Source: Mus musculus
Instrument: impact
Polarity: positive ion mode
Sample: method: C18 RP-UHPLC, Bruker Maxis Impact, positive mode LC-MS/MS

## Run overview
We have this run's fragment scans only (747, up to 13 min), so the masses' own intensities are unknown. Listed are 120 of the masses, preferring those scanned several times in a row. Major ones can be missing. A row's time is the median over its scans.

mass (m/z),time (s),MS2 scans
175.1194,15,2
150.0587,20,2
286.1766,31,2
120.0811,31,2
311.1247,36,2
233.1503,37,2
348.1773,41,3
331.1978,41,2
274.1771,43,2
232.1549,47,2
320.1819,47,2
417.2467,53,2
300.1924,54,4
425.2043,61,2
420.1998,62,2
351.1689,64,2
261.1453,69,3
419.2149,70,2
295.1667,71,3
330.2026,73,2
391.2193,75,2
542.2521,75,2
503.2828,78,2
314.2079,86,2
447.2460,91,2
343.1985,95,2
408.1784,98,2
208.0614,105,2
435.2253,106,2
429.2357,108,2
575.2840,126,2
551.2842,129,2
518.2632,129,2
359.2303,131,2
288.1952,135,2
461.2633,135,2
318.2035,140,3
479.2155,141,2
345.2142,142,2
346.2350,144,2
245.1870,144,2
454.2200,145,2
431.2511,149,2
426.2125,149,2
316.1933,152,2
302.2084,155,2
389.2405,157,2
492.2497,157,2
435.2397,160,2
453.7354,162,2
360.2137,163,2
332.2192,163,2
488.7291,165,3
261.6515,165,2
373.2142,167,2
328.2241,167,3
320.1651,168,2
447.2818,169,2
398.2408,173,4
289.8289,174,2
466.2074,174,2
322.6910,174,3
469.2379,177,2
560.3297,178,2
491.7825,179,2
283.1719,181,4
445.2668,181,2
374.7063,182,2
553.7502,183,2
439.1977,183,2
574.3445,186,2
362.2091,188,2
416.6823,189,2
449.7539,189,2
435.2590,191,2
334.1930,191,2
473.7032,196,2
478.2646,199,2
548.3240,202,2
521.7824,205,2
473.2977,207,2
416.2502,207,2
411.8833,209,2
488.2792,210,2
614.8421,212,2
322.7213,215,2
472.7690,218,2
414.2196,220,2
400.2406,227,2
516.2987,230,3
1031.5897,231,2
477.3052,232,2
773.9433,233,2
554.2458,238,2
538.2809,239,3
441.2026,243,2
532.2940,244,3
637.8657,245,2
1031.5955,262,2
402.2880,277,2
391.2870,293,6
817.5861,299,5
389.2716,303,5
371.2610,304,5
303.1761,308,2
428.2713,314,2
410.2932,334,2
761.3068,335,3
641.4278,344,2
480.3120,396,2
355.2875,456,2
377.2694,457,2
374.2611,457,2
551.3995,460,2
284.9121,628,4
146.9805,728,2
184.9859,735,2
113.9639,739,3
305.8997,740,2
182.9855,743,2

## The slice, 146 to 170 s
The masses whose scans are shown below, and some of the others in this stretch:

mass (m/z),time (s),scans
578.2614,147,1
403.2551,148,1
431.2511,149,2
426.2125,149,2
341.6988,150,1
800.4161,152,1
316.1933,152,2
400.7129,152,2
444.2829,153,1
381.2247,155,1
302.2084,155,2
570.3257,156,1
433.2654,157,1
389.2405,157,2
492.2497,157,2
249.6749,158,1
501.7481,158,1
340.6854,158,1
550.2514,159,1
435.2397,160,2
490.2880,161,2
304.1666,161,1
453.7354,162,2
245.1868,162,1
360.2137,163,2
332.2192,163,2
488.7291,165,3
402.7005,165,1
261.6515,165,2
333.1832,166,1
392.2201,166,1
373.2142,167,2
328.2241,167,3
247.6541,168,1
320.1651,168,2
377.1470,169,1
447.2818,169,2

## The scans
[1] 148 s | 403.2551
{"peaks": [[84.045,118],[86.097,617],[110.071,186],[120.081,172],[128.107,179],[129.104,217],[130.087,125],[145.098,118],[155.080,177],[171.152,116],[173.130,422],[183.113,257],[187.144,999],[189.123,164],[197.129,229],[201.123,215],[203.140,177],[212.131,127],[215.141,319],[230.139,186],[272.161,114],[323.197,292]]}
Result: Fragments with one fitting formula: 171.152 C9H19N2O+, 86.097 C5H12N+, 84.045 C4H6NO+. Often a marker: 86.097 (leucine or isoleucine immonium); isomers are possible.

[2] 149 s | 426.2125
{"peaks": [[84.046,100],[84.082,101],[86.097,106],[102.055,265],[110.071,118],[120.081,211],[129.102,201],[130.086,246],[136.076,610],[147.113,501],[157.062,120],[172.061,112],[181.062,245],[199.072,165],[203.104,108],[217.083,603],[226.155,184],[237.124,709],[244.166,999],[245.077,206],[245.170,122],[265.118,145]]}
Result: Fragments with one fitting formula: 102.055 C4H8NO2+, 86.097 C5H12N+, 84.082 C5H10N+, 84.046 C4H6NO+.

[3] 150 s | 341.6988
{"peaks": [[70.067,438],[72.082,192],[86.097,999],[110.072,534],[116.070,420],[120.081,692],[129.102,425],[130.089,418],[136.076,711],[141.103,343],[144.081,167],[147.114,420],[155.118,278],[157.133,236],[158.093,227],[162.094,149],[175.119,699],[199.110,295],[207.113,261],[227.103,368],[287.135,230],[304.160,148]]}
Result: Fragments with one fitting formula: 86.097 C5H12N+, 72.082 C4H10N+, 70.067 C4H8N+. Often a marker: 86.097 (leucine or isoleucine immonium), 70.067 (proline immonium); isomers are possible.

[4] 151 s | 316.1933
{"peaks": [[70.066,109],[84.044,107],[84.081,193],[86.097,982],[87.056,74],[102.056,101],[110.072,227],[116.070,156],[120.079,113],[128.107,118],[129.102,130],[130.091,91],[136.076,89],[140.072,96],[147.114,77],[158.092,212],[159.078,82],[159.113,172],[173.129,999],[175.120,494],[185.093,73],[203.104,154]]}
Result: Fragments with one fitting formula: 116.070 C5H10NO2+, 102.056 C4H8NO2+, 87.056 C3H7N2O+, 86.097 C5H12N+, 84.081 C5H10N+, 70.066 C4H8N+. Often a marker: 86.097 (leucine or isoleucine immonium), 84.081 (lysine or pipecolate immonium); isomers are possible.

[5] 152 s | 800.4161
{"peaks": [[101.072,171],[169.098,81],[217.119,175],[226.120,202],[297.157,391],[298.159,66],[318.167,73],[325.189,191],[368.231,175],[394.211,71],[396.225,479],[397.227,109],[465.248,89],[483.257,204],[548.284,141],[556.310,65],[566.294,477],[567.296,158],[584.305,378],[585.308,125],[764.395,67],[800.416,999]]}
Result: Best ion formula, uncertain: C34H58N9O13+. Estimated probability 0.69.
Fragment ions: m/z 101.072 C4H9N2O+; m/z 169.098 C8H13N2O2+; m/z 217.119 C9H17N2O4+; m/z 226.120 C10H16N3O3+; m/z 764.395 C34H54N9O11+ (loss of 2 H2O); m/z 800.416 C34H58N9O13+ precursor

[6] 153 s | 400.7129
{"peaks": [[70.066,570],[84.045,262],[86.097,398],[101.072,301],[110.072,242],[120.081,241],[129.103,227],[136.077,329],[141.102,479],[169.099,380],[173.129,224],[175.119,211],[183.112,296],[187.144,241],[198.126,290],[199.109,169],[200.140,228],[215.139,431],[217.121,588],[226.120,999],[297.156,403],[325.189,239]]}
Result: Fragments with one fitting formula: 101.072 C4H9N2O+, 86.097 C5H12N+, 84.045 C4H6NO+, 70.066 C4H8N+. Often a marker: 86.097 (leucine or isoleucine immonium), 84.045 (glutamate or glutamine fragment), 70.066 (proline immonium); isomers are possible.

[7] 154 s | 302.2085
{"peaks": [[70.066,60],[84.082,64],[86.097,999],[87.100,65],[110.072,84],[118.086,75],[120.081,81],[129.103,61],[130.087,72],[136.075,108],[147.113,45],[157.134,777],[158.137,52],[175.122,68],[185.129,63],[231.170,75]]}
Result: C14H28N3O4+; most likely C14H27N3O4 as [M+H]+. No structure assigned. Estimated probability 0.97.
Fragment ions: m/z 70.066 C4H8N+; m/z 84.082 C5H10N+; m/z 86.097 C5H12N+; m/z 110.072 C5H8N3+ (loss of C9H20O4); m/z 118.086 C5H12NO2+ (loss of C9H16N2O2); m/z 130.087 C6H12NO2+ (loss of C8H16N2O2); m/z 157.134 C8H17N2O+ (loss of C6H11NO3); m/z 185.129 C9H17N2O2+ (loss of C5H11NO2); m/z 231.170 C11H23N2O3+ (loss of C3H5NO)
Chance of each structure for C14H27N3O4 [M+H]+: Ala-Ile-Val, CCC(C)C(NC(=O)C(C)N)C(=O)NC(C(=O)O)C(C)C, p=0.10; Ala-Leu-Val, CC(C)CC(NC(=O)C(C)N)C(=O)NC(C(=O)O)C(C)C, p=0.05; not listed, p=0.85

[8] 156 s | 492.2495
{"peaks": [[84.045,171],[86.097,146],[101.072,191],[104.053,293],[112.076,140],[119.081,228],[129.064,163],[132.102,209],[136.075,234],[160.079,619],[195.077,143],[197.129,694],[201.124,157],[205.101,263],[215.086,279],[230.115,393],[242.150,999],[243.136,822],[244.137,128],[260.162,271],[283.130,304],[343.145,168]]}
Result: C20H38N5O7S+; most likely C20H37N5O7S as [M+H]+. No structure assigned. Estimated probability 0.73.
Fragment ions: m/z 84.045 C4H6NO+; m/z 86.097 C5H12N+; m/z 101.072 C4H9N2O+; m/z 104.053 C4H10NS+; m/z 112.076 C6H10NO+; m/z 119.081 C4H11N2O2+; m/z 132.102 C6H14NO2+; m/z 160.079 C7H14NOS+; m/z 195.077 C9H11N2O3+; m/z 197.129 C10H17N2O2+; m/z 201.124 C9H17N2O3+; m/z 230.115 C9H16N3O4+; m/z 242.150 C11H20N3O3+; m/z 243.136 C11H19N2O4+; m/z 260.162 C11H22N3O4+; m/z 343.145 C14H23N4O4S+ (loss of C6H15NO3)
Chance of each structure for C20H37N5O7S [M+H]+: CSCCC(N)C(=O)NC(C(=O)NC(CCC(N)=O)C(=O)NC(CC(C)C)C(=O)O)C(C)O (in silico), p=0.08; CCC(C)C(NC(=O)C(CCC(N)=O)NC(=O)C(NC(=O)C(N)CCSC)C(C)O)C(=O)O (in silico), p=0.04; not listed, p=0.88

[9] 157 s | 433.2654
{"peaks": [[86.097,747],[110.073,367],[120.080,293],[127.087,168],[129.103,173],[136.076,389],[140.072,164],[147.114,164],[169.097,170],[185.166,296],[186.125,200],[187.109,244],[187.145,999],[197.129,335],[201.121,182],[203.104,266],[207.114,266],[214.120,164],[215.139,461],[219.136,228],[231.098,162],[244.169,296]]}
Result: C19H37N4O7+; most likely C19H36N4O7 as [M+H]+. No structure assigned. Estimated probability 0.90.
Fragment ions: m/z 86.097 C5H12N+; m/z 110.073 C5H8N3+; m/z 127.087 C6H11N2O+; m/z 140.072 C7H10NO2+; m/z 169.097 C8H13N2O2+; m/z 185.166 C10H21N2O+; m/z 186.125 C8H16N3O2+; m/z 187.109 C8H15N2O3+; m/z 187.145 C9H19N2O2+; m/z 197.129 C10H17N2O2+; m/z 203.104 C8H15N2O4+; m/z 207.114 C11H15N2O2+; m/z 214.120 C9H16N3O3+; m/z 215.139 C10H19N2O3+; m/z 219.136 C9H19N2O4+; m/z 231.098 C9H15N2O5+

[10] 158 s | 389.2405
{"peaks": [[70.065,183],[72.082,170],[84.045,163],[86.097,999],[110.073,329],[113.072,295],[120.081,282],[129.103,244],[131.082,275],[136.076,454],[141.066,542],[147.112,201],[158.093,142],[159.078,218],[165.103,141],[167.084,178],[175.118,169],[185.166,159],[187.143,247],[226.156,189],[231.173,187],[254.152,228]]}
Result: C17H33N4O6+; most likely C17H32N4O6 as [M+H]+. No structure assigned. Estimated probability 0.92.
Fragment ions: m/z 70.065 C4H8N+; m/z 72.082 C4H10N+; m/z 84.045 C4H6NO+; m/z 86.097 C5H12N+; m/z 110.073 C5H8N3+; m/z 113.072 C5H9N2O+; m/z 131.082 C5H11N2O2+; m/z 141.066 C6H9N2O2+; m/z 158.093 C6H12N3O2+; m/z 159.078 C6H11N2O3+; m/z 165.103 C9H13N2O+; m/z 185.166 C10H21N2O+; m/z 226.156 C11H20N3O2+ (loss of C6H13NO4); m/z 231.173 C11H23N2O3+ (loss of C6H10N2O3); m/z 254.152 C12H20N3O3+ (loss of C5H13NO3)
Chance of each structure for C17H32N4O6 [M+H]+: CC(C)CC(NC(=O)C(NC(=O)CN)C(C)O)C(=O)NC(C(=O)O)C(C)C (in silico), p=0.11; CCC(C)C(NC(=O)C(NC(=O)CN)C(C)O)C(=O)NC(C(=O)O)C(C)C (in silico), p=0.03; not listed, p=0.86

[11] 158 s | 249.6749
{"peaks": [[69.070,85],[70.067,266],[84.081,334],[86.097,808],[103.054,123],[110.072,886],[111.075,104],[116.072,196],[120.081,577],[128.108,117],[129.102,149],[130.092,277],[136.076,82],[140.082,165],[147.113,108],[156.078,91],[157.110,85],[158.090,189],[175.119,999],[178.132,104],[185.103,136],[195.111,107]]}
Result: Unassigned.

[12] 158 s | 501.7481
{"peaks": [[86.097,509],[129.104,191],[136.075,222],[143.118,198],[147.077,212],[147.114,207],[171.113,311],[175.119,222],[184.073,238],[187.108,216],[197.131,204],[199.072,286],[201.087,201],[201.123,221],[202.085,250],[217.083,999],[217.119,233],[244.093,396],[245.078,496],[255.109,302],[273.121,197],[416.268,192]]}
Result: Fragments with one fitting formula: 86.097 C5H12N+.

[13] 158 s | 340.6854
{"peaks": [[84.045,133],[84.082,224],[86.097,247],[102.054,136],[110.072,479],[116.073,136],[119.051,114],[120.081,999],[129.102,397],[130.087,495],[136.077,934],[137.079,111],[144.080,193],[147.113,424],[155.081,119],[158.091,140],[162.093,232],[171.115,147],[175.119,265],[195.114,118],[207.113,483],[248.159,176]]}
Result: Fragments with one fitting formula: 102.054 C4H8NO2+, 86.097 C5H12N+, 84.082 C5H10N+, 84.045 C4H6NO+. Often a marker: 86.097 (leucine or isoleucine immonium), 84.082 (lysine or pipecolate immonium); isomers are possible.

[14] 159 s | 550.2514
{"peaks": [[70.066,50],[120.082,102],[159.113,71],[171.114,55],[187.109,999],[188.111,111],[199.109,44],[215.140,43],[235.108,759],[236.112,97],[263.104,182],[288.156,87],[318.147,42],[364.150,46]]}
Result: C25H36N5O9+; most likely C25H35N5O9 as [M+H]+. No structure assigned. Estimated probability 0.97. Likely class: Polypeptides.
Fragment ions: m/z 70.066 C4H8N+; m/z 159.113 C7H15N2O2+; m/z 171.114 C8H15N2O2+; m/z 187.109 C8H15N2O3+; m/z 199.109 C9H15N2O3+; m/z 215.140 C10H19N2O3+; m/z 235.108 C12H15N2O3+; m/z 263.104 C13H15N2O4+; m/z 288.156 C12H22N3O5+; m/z 318.147 C16H20N3O4+
Chance of each structure for C25H35N5O9 [M+H]+: CC(NC(=O)C1CCCN1C(=O)C(NC(=O)C(Cc1ccccc1)NC(=O)C(N)CC(=O)O)C(C)O)C(=O)O (in silico), p=0.21; not listed, p=0.79

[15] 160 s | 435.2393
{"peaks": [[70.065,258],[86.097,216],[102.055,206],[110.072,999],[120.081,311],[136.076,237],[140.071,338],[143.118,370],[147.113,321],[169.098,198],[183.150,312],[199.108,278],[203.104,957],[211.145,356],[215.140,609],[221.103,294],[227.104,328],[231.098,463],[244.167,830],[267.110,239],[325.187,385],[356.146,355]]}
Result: Fragments with one fitting formula: 102.055 C4H8NO2+, 86.097 C5H12N+, 70.065 C4H8N+. Often a marker: 86.097 (leucine or isoleucine immonium), 70.065 (proline immonium); isomers are possible.

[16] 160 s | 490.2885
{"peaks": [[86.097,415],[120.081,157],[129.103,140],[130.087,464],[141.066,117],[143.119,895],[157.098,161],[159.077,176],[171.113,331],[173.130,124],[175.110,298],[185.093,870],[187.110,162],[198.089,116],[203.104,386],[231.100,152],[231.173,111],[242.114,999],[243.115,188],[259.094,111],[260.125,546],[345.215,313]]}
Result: C21H40N5O8+; most likely C21H39N5O8 as [M+H]+. No structure assigned. Estimated probability 0.95. Likely class: Polypeptides.
Fragment ions: m/z 86.097 C5H12N+; m/z 130.087 C6H12NO2+; m/z 141.066 C6H9N2O2+; m/z 143.119 C7H15N2O+; m/z 157.098 C7H13N2O2+; m/z 159.077 C6H11N2O3+; m/z 171.113 C8H15N2O2+; m/z 173.130 C8H17N2O2+; m/z 185.093 C8H13N2O3+; m/z 187.110 C8H15N2O3+; m/z 198.089 C8H12N3O3+; m/z 203.104 C8H15N2O4+; m/z 231.100 C9H15N2O5+; m/z 231.173 C11H23N2O3+; m/z 242.114 C10H16N3O4+; m/z 259.094 C10H15N2O6+; m/z 260.125 C10H18N3O5+; m/z 345.215 C15H29N4O5+ (loss of C6H11NO3)

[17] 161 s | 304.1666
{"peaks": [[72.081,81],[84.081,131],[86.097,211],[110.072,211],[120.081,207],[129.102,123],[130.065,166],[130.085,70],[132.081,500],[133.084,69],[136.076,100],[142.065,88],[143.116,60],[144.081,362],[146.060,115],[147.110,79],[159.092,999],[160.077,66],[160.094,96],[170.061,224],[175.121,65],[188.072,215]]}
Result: [M+H]+ of C16H21N3O3; probably tryptophylvaline, CC(C)C(NC(=O)C(N)Cc1c[nH]c2ccccc12)C(=O)O or a near isomer. Estimated probability 0.72. Likely class: Carboxylic acids and derivatives.
Fragment ions: m/z 72.081 C4H10N+; m/z 84.081 C5H10N+; m/z 86.097 C5H12N+; m/z 110.072 C5H8N3+ (loss of C11H14O3); m/z 130.065 C9H8N+ (loss of C7H14N2O3); m/z 132.081 C9H10N+ (loss of C7H12N2O3); m/z 142.065 C10H8N+ (loss of C6H14N2O3); m/z 144.081 C10H10N+ (loss of C6H12N2O3); m/z 146.060 C9H8NO+ (loss of C7H14N2O2); m/z 159.092 C10H11N2+ (loss of C6H11NO3); m/z 160.077 C10H10NO+ (loss of C6H12N2O2); m/z 170.061 C11H8NO+ (loss of C5H14N2O2); m/z 188.072 C11H10NO2+ (loss of C5H12N2O)

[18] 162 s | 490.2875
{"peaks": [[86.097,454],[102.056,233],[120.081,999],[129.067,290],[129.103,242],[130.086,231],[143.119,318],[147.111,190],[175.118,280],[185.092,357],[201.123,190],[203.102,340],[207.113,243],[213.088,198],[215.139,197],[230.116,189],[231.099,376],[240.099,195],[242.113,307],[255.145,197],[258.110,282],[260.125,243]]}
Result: C21H40N5O8+; most likely C21H39N5O8 as [M+H]+. No structure assigned. Estimated probability 0.85. Likely class: Polypeptides. This scan alone may not settle the call.
Fragment ions: m/z 86.097 C5H12N+; m/z 102.056 C4H8NO2+; m/z 129.067 C5H9N2O2+; m/z 130.086 C6H12NO2+; m/z 143.119 C7H15N2O+; m/z 213.088 C9H13N2O4+; m/z 230.116 C9H16N3O4+; m/z 231.099 C9H15N2O5+; m/z 240.099 C10H14N3O4+; m/z 242.113 C10H16N3O4+; m/z 258.110 C10H16N3O5+; m/z 260.125 C10H18N3O5+

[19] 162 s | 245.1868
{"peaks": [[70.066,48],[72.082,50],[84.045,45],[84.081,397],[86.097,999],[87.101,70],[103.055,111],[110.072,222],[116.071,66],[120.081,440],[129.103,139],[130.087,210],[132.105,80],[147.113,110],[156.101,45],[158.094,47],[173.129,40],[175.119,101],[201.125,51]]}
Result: C12H25N2O3+; most likely C12H24N2O3 as [M+H]+. No structure assigned. Estimated probability 0.75. Likely class: Carboxylic acids and derivatives. This scan alone may not settle the call.
Fragment ions: m/z 70.066 C4H8N+ (loss of C8H17NO3); m/z 72.082 C4H10N+ (loss of C8H15NO3); m/z 84.045 C4H6NO+ (loss of C8H19NO2); m/z 84.081 C5H10N+ (loss of C7H15NO3); m/z 86.097 C5H12N+ (loss of C7H13NO3); m/z 103.055 C8H7+; m/z 116.071 C5H10NO2+ (loss of C7H15NO); m/z 130.087 C6H12NO2+ (loss of C6H13NO); m/z 173.129 C8H17N2O2+ (loss of C4H8O); m/z 201.125 C9H17N2O3+ (loss of C3H8)
Chance of each structure for C12H24N2O3 [M+H]+: Leucylleucine, CC(C)CC(N)C(=O)NC(CC(C)C)C(=O)O, p=0.18; H-Leu-Ile-OH, CCC(C)C(NC(=O)C(N)CC(C)C)C(=O)O, p=0.06; H-Ile-Leu-OH, CCC(C)C(N)C(=O)NC(CC(C)C)C(=O)O, p=0.03; Isoleucylisoleucine, CCC(C)C(N)C(=O)NC(C(=O)O)C(C)CC, p=0.03; not listed, p=0.70

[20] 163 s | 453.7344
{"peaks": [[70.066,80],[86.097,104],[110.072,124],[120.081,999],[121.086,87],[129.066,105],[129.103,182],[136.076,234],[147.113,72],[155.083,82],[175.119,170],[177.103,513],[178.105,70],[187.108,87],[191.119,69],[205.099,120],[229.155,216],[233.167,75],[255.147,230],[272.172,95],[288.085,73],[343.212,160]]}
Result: Fragments with one fitting formula: 86.097 C5H12N+, 70.066 C4H8N+.

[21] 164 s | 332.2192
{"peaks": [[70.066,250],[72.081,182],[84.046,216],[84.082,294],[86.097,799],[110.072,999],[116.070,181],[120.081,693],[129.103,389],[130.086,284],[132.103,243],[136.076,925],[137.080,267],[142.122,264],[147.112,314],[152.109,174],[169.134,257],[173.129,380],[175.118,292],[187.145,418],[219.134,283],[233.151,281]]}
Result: C15H30N3O5+; most likely C15H29N3O5 as [M+H]+. No structure assigned. Estimated probability 0.95.
Fragment ions: m/z 70.066 C4H8N+; m/z 72.081 C4H10N+; m/z 84.046 C4H6NO+; m/z 84.082 C5H10N+; m/z 86.097 C5H12N+; m/z 110.072 C5H8N3+; m/z 116.070 C5H10NO2+; m/z 130.086 C6H12NO2+; m/z 132.103 C6H14NO2+; m/z 152.109 C9H14NO+ (loss of C6H16N2O4); m/z 169.134 C9H17N2O+ (loss of C6H13NO4); m/z 173.129 C8H17N2O2+ (loss of C7H13NO3); m/z 187.145 C9H19N2O2+ (loss of C6H11NO3); m/z 219.134 C9H19N2O4+ (loss of C6H11NO); m/z 233.151 C10H21N2O4+ (loss of C5H9NO)

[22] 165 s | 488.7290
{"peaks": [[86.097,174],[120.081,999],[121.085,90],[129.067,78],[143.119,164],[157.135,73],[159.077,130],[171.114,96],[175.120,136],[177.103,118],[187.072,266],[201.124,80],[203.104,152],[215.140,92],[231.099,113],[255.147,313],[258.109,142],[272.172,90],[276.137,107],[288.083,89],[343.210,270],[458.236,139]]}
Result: Fragments with one fitting formula: 86.097 C5H12N+. Often a marker: 86.097 (leucine or isoleucine immonium); isomers are possible.

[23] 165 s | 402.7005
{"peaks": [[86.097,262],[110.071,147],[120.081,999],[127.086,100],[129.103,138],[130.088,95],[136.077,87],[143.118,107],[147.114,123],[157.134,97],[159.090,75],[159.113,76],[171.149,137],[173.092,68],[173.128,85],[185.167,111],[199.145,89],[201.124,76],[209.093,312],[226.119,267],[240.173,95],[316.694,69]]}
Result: Fragments with one fitting formula: 130.088 C6H12NO2+, 86.097 C5H12N+. Often a marker: 86.097 (leucine or isoleucine immonium); isomers are possible.

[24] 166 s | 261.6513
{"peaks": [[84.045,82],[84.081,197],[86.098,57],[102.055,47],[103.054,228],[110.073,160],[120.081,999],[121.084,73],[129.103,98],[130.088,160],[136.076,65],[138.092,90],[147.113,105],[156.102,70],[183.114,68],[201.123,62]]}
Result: No confident match or formula.

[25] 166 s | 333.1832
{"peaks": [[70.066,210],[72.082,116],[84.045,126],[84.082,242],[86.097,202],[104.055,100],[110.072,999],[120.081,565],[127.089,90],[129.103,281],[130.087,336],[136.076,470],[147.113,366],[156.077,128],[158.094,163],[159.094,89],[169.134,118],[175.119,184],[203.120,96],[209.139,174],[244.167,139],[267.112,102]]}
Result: Ion formula C16H26N2NaO4+; adduct and structure open. This ion alone may not settle the call. Estimated probability 0.92.
Fragment ions: m/z 70.066 C4H8N+; m/z 72.082 C4H10N+; m/z 84.045 C4H6NO+; m/z 84.082 C5H10N+; m/z 86.097 C5H12N+; m/z 130.087 C6H12NO2+; m/z 159.094 C10H11N2+; m/z 169.134 C9H17N2O+ (loss of C7H9NaO3); m/z 203.120 C12H15N2O+; m/z 244.167 C14H23NNaO+ (loss of C2H3NO3)

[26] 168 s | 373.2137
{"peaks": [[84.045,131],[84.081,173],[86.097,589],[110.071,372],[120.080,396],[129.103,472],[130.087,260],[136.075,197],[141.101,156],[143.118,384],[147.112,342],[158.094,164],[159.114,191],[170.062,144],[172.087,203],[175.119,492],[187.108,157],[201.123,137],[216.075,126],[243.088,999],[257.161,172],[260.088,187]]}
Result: Fragments with one fitting formula: 86.097 C5H12N+, 84.081 C5H10N+, 84.045 C4H6NO+. Often a marker: 86.097 (leucine or isoleucine immonium), 84.081 (lysine or pipecolate immonium); isomers are possible.

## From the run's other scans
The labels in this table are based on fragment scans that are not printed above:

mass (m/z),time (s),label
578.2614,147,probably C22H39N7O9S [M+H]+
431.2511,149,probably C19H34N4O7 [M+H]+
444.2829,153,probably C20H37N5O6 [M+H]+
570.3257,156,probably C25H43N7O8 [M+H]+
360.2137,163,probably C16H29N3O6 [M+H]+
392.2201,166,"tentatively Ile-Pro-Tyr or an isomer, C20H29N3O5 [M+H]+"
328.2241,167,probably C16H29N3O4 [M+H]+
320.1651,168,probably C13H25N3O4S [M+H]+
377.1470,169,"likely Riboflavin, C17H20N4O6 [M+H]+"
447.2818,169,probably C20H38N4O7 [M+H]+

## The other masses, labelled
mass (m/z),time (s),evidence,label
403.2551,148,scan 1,unknown
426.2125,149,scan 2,unknown
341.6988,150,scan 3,unknown
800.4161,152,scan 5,tentatively C34H58N9O13+
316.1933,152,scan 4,unknown
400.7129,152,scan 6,unknown
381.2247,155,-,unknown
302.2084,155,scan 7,probably C14H27N3O4 [M+H]+
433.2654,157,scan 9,probably C19H36N4O7 [M+H]+
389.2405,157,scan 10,probably C17H32N4O6 [M+H]+
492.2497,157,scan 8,probably C20H37N5O7S [M+H]+
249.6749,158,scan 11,unknown
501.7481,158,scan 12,unknown
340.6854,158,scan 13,unknown
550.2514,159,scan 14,probably C25H35N5O9 [M+H]+
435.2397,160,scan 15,unknown
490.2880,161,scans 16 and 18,probably C21H39N5O8 [M+H]+
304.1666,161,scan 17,"likely tryptophylvaline or an isomer, C16H21N3O3 [M+H]+"
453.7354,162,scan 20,unknown
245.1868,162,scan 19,probably C12H24N2O3 [M+H]+
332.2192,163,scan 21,probably C15H29N3O5 [M+H]+
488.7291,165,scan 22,unknown
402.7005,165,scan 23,unknown
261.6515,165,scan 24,unknown
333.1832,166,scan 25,probably C16H26N2NaO4+
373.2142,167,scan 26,unknown
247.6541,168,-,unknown